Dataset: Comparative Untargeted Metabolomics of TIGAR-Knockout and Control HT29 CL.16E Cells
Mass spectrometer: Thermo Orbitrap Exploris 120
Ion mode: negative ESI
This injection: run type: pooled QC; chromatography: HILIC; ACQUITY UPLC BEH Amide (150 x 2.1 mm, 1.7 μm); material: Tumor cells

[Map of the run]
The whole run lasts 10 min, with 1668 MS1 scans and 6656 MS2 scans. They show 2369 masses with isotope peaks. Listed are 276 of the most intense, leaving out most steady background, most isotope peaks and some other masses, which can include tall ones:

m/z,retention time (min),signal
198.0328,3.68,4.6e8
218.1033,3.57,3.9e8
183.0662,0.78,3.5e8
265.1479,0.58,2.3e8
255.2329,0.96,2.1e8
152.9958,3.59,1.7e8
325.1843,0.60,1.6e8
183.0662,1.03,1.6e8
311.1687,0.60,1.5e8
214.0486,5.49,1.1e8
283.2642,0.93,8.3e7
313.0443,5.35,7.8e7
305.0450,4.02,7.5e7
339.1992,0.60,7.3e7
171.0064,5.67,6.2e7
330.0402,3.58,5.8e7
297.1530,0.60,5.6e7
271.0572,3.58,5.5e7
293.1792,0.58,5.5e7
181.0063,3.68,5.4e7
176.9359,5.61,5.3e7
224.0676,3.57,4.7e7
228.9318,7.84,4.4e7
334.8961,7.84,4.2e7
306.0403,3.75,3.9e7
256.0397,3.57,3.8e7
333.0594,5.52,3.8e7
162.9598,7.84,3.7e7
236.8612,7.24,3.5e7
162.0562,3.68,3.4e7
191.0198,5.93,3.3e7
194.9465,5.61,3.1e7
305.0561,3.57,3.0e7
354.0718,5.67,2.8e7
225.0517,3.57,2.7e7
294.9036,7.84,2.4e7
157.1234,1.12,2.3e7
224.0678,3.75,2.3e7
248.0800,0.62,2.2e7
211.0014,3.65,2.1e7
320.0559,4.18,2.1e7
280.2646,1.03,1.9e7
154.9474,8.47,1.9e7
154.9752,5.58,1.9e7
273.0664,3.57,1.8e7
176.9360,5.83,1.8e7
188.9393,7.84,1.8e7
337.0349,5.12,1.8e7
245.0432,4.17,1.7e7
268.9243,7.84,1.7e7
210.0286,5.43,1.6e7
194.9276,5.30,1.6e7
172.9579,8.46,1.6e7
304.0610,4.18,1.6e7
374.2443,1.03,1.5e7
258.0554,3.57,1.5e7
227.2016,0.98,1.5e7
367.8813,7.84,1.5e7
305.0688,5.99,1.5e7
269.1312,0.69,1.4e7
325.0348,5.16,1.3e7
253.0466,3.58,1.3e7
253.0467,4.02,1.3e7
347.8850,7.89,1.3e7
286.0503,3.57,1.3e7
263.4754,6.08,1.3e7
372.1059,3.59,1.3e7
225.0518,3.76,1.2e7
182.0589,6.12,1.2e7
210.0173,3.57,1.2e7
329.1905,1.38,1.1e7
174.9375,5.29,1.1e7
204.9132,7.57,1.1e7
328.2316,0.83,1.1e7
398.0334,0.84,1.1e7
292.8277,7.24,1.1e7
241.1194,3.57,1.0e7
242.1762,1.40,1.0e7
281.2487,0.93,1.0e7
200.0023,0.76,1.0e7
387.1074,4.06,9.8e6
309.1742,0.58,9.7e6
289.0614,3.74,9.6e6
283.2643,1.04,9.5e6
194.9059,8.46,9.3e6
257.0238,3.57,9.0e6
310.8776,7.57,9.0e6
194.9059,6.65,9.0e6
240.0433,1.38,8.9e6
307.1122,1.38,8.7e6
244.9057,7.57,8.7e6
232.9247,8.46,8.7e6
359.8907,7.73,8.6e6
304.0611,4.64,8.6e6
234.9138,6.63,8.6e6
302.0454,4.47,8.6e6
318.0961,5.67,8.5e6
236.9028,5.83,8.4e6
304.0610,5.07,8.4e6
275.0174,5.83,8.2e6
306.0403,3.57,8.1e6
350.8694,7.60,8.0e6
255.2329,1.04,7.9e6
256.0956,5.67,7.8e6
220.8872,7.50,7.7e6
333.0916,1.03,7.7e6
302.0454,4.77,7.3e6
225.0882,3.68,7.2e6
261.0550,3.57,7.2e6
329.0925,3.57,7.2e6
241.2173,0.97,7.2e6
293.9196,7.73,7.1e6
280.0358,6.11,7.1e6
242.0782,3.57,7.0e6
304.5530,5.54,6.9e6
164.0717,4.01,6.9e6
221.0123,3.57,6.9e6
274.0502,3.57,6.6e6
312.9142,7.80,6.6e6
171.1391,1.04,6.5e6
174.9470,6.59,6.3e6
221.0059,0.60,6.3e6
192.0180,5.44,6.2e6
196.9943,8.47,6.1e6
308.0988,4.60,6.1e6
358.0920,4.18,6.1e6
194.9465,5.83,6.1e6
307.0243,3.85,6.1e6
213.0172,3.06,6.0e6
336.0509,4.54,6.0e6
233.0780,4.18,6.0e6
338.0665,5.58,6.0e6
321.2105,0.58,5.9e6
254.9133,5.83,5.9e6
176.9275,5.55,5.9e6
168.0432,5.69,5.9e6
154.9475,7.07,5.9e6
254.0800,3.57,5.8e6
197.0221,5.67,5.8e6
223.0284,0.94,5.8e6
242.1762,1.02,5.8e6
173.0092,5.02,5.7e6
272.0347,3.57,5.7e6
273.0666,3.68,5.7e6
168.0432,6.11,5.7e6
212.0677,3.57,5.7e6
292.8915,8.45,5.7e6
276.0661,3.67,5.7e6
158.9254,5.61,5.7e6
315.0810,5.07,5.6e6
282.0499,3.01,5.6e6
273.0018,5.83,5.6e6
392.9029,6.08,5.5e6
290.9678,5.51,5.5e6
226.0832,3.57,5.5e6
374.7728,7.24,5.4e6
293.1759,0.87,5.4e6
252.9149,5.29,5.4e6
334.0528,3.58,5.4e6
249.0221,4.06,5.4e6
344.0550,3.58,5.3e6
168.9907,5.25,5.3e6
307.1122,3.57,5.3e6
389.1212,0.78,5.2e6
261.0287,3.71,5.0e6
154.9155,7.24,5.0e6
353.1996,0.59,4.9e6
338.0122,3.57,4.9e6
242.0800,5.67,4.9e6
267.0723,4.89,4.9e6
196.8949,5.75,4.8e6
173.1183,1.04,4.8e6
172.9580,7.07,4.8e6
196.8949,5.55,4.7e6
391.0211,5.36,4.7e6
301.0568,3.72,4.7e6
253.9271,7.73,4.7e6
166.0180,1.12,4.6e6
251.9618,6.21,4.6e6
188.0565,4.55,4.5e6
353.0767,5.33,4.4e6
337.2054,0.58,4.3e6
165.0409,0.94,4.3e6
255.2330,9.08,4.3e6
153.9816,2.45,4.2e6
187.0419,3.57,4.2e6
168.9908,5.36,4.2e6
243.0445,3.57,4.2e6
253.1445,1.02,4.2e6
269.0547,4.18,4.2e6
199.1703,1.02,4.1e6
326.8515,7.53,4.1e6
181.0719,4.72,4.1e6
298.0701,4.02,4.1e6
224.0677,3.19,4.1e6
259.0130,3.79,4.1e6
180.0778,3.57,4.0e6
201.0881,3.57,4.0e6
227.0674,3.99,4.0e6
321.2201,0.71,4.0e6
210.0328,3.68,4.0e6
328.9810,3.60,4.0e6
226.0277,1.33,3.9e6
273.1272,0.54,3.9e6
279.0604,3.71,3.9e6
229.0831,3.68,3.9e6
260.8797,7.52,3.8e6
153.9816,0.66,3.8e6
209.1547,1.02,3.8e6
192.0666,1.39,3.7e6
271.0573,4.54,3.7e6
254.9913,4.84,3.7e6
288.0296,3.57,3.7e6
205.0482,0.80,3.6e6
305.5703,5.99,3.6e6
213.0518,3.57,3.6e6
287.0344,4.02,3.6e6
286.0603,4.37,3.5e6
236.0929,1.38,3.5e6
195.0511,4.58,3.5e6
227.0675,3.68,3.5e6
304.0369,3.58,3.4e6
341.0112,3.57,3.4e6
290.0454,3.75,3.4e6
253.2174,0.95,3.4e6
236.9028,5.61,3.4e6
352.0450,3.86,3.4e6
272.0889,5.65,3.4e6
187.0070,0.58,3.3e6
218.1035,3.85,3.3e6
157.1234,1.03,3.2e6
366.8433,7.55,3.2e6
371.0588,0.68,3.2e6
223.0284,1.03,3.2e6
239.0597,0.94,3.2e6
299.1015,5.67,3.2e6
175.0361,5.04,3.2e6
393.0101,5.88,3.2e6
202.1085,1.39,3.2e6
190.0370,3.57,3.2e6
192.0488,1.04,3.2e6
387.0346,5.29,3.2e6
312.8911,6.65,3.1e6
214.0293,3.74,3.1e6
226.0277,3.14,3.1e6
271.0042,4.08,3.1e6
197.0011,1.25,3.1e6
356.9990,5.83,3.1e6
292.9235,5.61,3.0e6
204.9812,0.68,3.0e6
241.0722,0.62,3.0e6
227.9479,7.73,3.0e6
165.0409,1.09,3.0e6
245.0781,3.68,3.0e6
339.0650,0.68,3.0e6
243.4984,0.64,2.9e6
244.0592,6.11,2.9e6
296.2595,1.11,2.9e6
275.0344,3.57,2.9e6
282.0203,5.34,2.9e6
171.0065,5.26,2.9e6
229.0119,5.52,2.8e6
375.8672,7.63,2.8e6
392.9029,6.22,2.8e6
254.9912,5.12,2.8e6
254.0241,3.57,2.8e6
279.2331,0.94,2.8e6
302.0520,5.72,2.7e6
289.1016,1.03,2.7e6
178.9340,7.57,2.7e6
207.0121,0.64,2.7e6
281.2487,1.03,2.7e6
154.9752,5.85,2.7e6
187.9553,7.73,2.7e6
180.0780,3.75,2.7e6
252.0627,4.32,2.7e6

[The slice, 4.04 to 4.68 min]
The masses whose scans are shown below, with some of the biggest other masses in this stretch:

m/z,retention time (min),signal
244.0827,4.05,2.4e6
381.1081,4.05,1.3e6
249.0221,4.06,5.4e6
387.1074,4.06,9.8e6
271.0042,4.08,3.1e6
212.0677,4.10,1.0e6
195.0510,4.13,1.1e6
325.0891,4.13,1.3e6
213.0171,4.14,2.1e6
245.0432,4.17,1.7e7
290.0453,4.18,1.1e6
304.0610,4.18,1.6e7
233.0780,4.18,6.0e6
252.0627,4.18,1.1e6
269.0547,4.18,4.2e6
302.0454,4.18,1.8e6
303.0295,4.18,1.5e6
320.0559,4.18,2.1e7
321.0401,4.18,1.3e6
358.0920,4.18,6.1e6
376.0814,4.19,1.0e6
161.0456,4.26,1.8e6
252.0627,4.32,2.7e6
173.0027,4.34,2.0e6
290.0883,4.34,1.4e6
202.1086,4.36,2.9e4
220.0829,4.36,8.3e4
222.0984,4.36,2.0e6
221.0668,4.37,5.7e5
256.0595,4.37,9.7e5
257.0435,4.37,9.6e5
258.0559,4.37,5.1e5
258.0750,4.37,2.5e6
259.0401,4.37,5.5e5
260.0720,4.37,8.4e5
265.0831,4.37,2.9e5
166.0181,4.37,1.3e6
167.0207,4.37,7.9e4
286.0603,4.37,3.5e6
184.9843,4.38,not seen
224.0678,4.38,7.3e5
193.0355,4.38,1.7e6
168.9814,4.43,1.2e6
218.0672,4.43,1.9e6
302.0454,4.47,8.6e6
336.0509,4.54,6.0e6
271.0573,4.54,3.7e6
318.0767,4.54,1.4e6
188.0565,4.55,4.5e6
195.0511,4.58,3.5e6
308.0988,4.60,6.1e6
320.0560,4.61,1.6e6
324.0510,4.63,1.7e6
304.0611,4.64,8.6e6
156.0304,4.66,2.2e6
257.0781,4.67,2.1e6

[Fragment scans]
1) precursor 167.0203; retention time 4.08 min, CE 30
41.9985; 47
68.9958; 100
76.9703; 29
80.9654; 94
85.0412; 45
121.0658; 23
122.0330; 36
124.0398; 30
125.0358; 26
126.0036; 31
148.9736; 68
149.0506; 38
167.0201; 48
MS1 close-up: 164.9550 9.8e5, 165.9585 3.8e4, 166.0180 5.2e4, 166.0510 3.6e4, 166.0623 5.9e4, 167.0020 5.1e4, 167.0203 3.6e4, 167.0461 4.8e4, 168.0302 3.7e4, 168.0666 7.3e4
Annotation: No annotation. The spectrum may be mixed.

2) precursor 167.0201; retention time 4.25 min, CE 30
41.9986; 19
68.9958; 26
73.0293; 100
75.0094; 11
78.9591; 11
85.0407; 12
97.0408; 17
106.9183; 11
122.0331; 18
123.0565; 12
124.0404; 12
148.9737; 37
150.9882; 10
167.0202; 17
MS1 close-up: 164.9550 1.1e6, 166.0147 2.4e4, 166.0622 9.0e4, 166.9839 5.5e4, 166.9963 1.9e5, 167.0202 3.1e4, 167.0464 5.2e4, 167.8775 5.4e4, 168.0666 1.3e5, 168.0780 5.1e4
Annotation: Reads as inorganic or metal-containing ion. This scan alone may not settle the call. (p = 0.78) The spectrum may be mixed.

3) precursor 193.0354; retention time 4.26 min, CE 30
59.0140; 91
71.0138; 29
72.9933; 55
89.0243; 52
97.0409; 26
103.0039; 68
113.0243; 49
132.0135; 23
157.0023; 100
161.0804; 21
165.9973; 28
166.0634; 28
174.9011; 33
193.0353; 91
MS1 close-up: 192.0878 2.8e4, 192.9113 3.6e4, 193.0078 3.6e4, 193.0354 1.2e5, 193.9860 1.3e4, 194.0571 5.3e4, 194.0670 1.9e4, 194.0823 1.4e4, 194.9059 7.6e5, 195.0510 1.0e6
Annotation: The ion is C6H9O7-. (p = 1.00).
Assigned peaks: 59.0140 = C2H3O2-; 71.0138 = C3H3O2-; 72.9933 = C2HO3-; 89.0243 = C3H5O3-; 103.0039 = C3H3O4-; 113.0243 = C5H5O3-; 193.0353 = C6H9O7- precursor

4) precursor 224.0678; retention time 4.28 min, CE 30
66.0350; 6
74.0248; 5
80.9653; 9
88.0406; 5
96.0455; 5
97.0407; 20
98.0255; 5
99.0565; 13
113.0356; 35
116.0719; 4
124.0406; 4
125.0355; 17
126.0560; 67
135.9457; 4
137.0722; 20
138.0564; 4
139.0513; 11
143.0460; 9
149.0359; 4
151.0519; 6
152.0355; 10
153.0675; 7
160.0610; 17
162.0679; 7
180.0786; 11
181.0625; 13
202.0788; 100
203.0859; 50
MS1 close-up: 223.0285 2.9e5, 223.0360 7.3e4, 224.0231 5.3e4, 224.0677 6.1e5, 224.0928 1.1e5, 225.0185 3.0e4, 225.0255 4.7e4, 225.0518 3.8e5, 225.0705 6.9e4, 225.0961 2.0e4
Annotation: Tentative composition C9H10N3O4-. (p = 0.53).
Assigned peaks: 66.0350 = C4H4N-; 74.0248 = C2H4NO2-; 88.0406 = C3H6NO2-; 96.0455 = C5H6NO-; 97.0407 = C4H5N2O-; 98.0255 = C4H4NO2-; 99.0565 = C4H7N2O-; 113.0356 = C4H5N2O2-; 124.0406 = C6H6NO2-; 125.0355 = C5H5N2O2-; 126.0560 = C6H8NO2-; 137.0722 = C7H9N2O-; 138.0564 = C7H8NO2-; 139.0513 = C6H7N2O2-; 143.0460 = C5H7N2O3-; 149.0359 = C7H5N2O2-; 151.0519 = C7H7N2O2-; 152.0355 = C7H6NO3-; 153.0675 = C7H9N2O2-; 162.0679 = C8H8N3O-; 180.0786 = C8H10N3O2-; 181.0625 = C8H9N2O3-

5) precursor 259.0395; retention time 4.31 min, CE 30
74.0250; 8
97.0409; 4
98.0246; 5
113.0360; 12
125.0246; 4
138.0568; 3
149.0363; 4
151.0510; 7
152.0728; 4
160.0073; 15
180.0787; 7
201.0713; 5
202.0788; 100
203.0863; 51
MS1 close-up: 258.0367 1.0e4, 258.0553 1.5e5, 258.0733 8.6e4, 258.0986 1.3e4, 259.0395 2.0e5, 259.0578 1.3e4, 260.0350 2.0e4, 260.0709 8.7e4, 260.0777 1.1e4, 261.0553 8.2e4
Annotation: Tentative composition C9H11N2O5S-. This ion alone may not settle the call. Some main peaks are unassigned, so the spectrum may be mixed.

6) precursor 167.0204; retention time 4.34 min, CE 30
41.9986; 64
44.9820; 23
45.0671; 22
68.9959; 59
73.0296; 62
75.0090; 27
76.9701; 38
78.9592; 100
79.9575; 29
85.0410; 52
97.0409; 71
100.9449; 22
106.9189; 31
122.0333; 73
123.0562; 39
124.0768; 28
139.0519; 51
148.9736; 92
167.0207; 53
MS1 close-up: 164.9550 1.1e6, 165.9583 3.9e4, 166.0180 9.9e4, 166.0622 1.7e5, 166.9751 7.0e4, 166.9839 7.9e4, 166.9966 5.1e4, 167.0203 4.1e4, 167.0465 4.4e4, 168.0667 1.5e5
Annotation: Reads as inorganic or metal-containing ion. This scan alone may not settle the call. (p = 0.78) The spectrum may be mixed.

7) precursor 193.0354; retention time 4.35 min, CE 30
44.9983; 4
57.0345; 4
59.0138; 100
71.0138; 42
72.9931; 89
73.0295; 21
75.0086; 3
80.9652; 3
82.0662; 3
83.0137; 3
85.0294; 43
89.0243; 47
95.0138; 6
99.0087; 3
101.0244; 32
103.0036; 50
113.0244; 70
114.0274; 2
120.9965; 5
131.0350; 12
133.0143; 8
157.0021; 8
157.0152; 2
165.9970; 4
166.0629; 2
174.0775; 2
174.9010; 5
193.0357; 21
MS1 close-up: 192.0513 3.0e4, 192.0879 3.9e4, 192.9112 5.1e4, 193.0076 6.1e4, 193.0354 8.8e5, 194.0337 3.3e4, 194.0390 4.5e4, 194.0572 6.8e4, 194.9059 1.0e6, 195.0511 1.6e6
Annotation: The ion is C6H9O7-. (p = 1.00). Class: Organooxygen compounds.
Assigned peaks: 59.0138 = C2H3O2-; 71.0138 = C3H3O2-; 72.9931 = C2HO3-; 73.0295 = C3H5O2-; 85.0294 = C4H5O2-; 89.0243 = C3H5O3-; 95.0138 = C5H3O2-; 101.0244 = C4H5O3-; 103.0036 = C3H3O4-; 113.0244 = C5H5O3-; 131.0350 = C5H7O4-; 133.0143 = C4H5O5-; 193.0357 = C6H9O7- precursor

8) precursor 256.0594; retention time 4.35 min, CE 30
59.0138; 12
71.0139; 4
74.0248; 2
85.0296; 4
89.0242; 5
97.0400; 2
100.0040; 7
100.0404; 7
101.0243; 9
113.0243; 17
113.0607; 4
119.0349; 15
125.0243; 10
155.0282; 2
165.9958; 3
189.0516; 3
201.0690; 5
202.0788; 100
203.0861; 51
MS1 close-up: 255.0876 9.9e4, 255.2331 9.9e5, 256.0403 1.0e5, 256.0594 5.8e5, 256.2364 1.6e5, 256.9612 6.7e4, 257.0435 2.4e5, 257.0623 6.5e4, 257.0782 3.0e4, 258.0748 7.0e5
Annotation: Tentative composition C8H15ClNO6-. This ion alone may not settle the call.

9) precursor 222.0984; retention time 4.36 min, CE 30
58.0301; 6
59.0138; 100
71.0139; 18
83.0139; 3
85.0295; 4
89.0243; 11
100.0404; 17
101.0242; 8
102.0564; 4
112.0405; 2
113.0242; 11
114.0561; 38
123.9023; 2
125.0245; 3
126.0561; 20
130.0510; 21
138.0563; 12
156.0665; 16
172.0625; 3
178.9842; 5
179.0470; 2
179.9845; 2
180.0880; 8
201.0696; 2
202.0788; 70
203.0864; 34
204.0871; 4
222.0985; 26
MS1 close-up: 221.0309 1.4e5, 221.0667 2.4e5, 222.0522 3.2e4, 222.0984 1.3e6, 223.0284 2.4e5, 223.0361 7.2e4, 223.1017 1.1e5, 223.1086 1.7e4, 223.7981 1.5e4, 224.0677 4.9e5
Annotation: The ion is C8H16NO6-. (p = 1.00). Class: Organooxygen compounds.
Assigned peaks: 58.0301 = C2H4NO-; 59.0138 = C2H3O2-; 71.0139 = C3H3O2-; 89.0243 = C3H5O3-; 100.0404 = C4H6NO2-; 101.0242 = C4H5O3-; 102.0564 = C4H8NO2-; 113.0242 = C5H5O3-; 114.0561 = C5H8NO2-; 126.0561 = C6H8NO2-; 130.0510 = C5H8NO3-; 138.0563 = C7H8NO2-; 156.0665 = C7H10NO3-; 180.0880 = C6H14NO5-; 222.0985 = C8H16NO6- precursor

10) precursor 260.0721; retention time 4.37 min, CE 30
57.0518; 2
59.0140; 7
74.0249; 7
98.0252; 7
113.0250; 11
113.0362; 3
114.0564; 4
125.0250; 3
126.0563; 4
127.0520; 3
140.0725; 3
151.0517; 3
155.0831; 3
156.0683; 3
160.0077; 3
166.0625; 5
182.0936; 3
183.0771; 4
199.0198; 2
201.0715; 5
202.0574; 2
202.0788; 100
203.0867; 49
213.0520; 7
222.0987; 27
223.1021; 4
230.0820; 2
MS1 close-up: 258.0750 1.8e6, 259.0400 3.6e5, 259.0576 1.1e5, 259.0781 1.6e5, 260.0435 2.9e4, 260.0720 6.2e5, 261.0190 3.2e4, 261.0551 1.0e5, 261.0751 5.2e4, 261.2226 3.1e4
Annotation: Small ions: 98.0252 C4H4NO2-, 74.0249 C2H4NO2-, 59.0140 C2H3O2-.

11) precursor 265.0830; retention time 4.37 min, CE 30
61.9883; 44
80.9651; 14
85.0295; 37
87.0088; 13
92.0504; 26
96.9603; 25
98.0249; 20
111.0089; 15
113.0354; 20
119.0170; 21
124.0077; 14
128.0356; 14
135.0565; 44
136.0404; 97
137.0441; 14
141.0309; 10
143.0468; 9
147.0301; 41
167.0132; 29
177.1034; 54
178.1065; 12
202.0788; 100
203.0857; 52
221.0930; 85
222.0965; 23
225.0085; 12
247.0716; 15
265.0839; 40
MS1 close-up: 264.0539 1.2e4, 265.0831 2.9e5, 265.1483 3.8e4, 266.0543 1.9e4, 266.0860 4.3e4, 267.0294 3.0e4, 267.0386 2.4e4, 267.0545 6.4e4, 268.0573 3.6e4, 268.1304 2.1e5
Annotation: Mass differences fit H2O to 247.0716, CO2 to 221.0930, C5H7NO3 to 136.0404. Small ions: 147.0301 C5H7O5-, 141.0309 C5H5N2O3-, 128.0356 C5H6NO3-, 113.0354 C4H5N2O2-, 111.0089 C5H3O3-, 98.0249 C4H4NO2-, 92.0504 C6H6N-, 87.0088 C3H3O3-, 85.0295 C4H5O2-.

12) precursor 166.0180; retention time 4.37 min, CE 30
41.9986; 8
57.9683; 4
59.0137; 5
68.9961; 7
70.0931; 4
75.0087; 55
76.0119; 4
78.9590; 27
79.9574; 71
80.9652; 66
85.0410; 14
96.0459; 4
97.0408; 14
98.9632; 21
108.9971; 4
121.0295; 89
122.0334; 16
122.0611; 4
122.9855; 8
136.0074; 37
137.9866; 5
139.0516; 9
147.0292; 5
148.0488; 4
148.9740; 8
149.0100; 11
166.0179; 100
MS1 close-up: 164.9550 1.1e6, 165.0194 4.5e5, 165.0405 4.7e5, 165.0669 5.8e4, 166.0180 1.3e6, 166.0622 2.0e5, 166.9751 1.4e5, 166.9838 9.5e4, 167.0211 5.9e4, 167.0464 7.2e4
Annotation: Ion C4H8NO4S-, likely [M-H]- of C4H9NO4S; structure open. (p = 0.86).
Ranked candidates for C4H9NO4S [M-H]-: N-Acetyltaurine, CC(=O)NCCS(=O)(=O)O, p=0.29; O=S(=O)(O)OCCN1CC1 (in silico), p=0.03; not listed, p=0.68
Assigned peaks: 41.9986 = CNO-; 59.0137 = C2H3O2-; 75.0087 = C2H3O3-; 80.9652 = HO3S-; 108.9971 = C2H5O3S-; 136.0074 = C3H6NO3S-; 137.9866 = C2H4NO4S-; 166.0179 = C4H8NO4S- precursor

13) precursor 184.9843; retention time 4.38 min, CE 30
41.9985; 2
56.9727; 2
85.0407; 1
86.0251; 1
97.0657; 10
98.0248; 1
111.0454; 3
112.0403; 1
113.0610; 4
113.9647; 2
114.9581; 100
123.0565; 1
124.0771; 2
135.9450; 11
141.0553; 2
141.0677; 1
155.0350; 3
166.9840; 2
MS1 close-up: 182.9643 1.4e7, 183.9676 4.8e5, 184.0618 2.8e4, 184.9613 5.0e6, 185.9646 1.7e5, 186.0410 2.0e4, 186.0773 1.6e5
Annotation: Reads as inorganic or metal-containing ion. This scan alone may not settle the call. (p = 0.78)

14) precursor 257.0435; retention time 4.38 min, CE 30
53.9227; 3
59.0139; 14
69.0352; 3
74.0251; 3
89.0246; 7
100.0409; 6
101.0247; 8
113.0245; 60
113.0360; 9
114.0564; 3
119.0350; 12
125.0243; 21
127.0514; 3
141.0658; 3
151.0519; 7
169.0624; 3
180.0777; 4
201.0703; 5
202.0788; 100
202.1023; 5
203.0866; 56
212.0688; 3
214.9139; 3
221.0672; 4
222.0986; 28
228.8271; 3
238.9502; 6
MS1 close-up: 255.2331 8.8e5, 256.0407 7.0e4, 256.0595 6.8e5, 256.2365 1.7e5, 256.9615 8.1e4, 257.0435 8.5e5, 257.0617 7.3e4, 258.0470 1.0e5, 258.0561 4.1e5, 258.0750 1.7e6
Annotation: Small ions: 125.0243 C6H5O3-, 119.0350 C4H7O4-, 113.0360 C4H5N2O2-, 113.0245 C5H5O3-, 101.0247 C4H5O3-, 89.0246 C3H5O3-, 59.0139 C2H3O2-.

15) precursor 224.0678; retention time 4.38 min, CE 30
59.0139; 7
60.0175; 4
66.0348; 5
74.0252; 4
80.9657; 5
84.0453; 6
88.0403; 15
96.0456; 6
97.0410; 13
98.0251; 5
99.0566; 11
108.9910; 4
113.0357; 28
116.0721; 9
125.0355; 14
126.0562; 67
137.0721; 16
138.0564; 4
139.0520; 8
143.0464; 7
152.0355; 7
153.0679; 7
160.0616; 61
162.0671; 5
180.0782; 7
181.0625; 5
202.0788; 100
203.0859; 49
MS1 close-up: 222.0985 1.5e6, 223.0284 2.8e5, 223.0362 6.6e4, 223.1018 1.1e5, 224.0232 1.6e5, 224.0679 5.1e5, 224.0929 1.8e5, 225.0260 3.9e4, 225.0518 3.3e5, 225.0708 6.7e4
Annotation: Tentative composition C9H10N3O4-.

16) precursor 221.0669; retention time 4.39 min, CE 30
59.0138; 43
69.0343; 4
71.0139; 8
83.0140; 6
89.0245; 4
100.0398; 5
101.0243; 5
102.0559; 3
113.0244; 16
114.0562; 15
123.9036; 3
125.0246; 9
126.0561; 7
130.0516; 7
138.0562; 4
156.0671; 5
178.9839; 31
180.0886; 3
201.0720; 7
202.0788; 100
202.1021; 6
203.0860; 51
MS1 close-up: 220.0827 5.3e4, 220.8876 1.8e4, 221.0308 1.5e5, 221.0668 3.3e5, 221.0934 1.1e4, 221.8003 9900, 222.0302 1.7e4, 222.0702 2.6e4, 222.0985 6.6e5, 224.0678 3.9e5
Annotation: Tentative composition C8H13O7-. Some main peaks are unassigned, so the spectrum may be mixed.

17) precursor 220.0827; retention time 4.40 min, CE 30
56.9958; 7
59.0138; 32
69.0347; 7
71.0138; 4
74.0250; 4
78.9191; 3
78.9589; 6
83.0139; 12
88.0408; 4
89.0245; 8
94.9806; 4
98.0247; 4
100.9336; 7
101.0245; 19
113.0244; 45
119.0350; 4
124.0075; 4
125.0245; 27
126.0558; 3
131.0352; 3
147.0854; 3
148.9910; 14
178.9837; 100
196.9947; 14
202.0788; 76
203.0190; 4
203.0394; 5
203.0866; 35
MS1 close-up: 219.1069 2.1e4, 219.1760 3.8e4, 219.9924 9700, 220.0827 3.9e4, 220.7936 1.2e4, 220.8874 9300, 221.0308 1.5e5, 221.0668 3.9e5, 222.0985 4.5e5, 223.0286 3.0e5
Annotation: Tentative composition C8H14NO6-. Some main peaks are unassigned, so the spectrum may be mixed.

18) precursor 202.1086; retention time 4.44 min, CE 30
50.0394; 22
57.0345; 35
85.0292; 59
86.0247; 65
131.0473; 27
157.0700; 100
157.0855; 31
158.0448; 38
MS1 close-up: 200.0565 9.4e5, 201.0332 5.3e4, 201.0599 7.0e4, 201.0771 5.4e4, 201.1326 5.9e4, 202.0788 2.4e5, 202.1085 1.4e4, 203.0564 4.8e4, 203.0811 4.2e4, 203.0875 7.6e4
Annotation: The ion is C9H16NO4-. The spectrum may be mixed.

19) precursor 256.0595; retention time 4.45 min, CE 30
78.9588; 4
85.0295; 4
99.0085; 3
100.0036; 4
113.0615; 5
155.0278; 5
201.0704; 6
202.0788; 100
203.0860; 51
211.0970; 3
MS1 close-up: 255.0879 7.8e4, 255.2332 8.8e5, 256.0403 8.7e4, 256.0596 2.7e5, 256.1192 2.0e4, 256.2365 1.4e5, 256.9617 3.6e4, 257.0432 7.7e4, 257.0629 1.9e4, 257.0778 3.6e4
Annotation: Tentative composition C8H15ClNO6-. This ion alone may not settle the call. The spectrum may be mixed.

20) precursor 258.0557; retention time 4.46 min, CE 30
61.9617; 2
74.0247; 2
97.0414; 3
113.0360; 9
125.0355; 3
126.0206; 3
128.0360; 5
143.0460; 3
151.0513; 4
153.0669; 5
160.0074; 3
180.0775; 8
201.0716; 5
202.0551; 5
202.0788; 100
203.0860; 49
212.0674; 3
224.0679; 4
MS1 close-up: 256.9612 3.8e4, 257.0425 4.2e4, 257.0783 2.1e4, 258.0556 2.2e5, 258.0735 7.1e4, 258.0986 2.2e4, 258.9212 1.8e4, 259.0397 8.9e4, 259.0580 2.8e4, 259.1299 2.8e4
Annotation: Tentative composition C9H12N3O4S-. This ion alone may not settle the call. Some main peaks are unassigned, so the spectrum may be mixed.

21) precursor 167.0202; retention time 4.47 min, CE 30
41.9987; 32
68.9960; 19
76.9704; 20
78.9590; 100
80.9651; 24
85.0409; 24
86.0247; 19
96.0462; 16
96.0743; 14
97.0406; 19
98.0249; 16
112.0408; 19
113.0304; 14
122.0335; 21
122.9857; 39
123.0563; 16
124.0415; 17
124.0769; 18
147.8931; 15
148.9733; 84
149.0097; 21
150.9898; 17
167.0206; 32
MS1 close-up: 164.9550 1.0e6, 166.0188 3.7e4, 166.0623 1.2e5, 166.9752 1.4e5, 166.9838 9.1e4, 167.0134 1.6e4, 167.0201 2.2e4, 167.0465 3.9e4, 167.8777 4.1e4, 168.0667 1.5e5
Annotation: Reads as inorganic or metal-containing ion. (p = 0.80) The spectrum may be mixed.

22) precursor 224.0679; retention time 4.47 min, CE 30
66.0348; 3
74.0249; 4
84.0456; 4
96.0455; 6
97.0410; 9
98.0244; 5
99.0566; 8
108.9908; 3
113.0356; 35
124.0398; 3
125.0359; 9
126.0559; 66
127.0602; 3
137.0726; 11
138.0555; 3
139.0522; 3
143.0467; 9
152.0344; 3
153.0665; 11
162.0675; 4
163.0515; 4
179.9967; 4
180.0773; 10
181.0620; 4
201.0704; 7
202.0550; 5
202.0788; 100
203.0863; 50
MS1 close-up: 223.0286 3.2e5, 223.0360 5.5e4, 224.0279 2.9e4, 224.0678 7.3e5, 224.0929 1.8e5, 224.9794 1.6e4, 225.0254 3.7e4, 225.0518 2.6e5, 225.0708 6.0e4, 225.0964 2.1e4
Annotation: Tentative composition C9H10N3O4-.

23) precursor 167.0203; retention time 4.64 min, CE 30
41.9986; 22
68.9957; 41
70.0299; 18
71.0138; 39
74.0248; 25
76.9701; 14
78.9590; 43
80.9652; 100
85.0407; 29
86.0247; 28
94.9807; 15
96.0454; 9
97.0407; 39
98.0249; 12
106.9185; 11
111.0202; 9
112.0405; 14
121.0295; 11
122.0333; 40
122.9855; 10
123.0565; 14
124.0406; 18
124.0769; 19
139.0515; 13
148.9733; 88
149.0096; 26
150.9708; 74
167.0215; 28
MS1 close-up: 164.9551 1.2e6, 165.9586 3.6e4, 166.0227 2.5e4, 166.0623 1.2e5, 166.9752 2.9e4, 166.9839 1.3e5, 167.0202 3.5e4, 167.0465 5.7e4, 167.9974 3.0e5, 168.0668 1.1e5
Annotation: Reads as inorganic or metal-containing ion. This scan alone may not settle the call. (p = 0.78) The spectrum may be mixed.

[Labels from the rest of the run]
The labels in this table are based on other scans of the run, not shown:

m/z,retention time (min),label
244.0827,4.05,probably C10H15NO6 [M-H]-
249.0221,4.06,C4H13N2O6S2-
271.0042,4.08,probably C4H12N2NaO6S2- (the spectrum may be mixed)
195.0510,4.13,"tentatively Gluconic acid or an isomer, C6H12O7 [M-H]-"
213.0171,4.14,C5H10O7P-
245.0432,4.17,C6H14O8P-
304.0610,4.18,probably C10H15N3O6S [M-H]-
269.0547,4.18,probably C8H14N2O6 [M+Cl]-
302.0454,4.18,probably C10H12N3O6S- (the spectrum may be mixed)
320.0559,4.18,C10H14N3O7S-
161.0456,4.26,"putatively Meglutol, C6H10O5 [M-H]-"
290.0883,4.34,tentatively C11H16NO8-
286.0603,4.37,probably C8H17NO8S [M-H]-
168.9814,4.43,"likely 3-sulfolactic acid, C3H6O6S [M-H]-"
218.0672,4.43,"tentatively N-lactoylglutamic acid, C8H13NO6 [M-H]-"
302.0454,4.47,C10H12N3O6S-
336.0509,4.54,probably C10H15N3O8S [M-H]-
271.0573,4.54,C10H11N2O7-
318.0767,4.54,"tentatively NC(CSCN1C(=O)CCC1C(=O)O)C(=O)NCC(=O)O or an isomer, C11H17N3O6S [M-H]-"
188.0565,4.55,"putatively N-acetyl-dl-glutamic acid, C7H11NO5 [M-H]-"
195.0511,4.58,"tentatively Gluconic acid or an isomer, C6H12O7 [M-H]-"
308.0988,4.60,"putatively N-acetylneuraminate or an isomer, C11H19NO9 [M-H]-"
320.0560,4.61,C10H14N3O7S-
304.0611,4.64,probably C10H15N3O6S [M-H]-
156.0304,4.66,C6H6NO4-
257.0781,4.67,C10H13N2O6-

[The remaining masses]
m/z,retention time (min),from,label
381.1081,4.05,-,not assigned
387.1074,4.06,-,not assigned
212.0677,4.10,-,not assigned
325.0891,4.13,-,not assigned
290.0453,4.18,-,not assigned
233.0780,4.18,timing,probably [M-H]- of the molecule that gives 269.0547 (C8H14N2O6)
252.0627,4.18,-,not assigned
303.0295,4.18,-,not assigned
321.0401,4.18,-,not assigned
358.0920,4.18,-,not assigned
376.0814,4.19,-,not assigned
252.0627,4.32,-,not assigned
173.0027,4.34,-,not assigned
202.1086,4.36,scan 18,probably C9H16NO4- (the spectrum may be mixed)
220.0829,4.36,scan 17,tentatively C8H14NO6- (the spectrum may be mixed)
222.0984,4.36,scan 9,C8H16NO6-
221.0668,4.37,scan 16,tentatively C8H13O7- (the spectrum may be mixed)
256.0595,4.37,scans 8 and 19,tentatively C8H15ClNO6-
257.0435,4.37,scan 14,not assigned
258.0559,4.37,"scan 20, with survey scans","probably an isotope peak of 256.0595, and not the ion that its scan alone suggests"
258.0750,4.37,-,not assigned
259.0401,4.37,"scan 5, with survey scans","probably an isotope peak of 257.0435, and not the ion that its scan alone suggests"
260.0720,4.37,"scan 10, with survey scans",probably an isotope peak of 258.0750
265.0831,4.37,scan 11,not assigned
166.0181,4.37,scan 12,probably C4H9NO4S [M-H]-
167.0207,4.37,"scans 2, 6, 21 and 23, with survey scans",probably an isotope peak of 166.0181
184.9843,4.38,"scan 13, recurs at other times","probably an inorganic or metal-containing ion (not in the survey scan, so doubtful) (perhaps background, or a peak's tail)"
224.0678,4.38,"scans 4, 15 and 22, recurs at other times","tentatively C9H10N3O4- (perhaps background, or a peak's tail)"
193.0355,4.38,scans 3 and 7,C6H9O7-
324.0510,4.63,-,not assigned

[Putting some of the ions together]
- At 4.18 min, 2 masses probably come from one molecule, C8H14N2O6: 269.0547 [M+Cl]- and 233.0780 [M-H]-.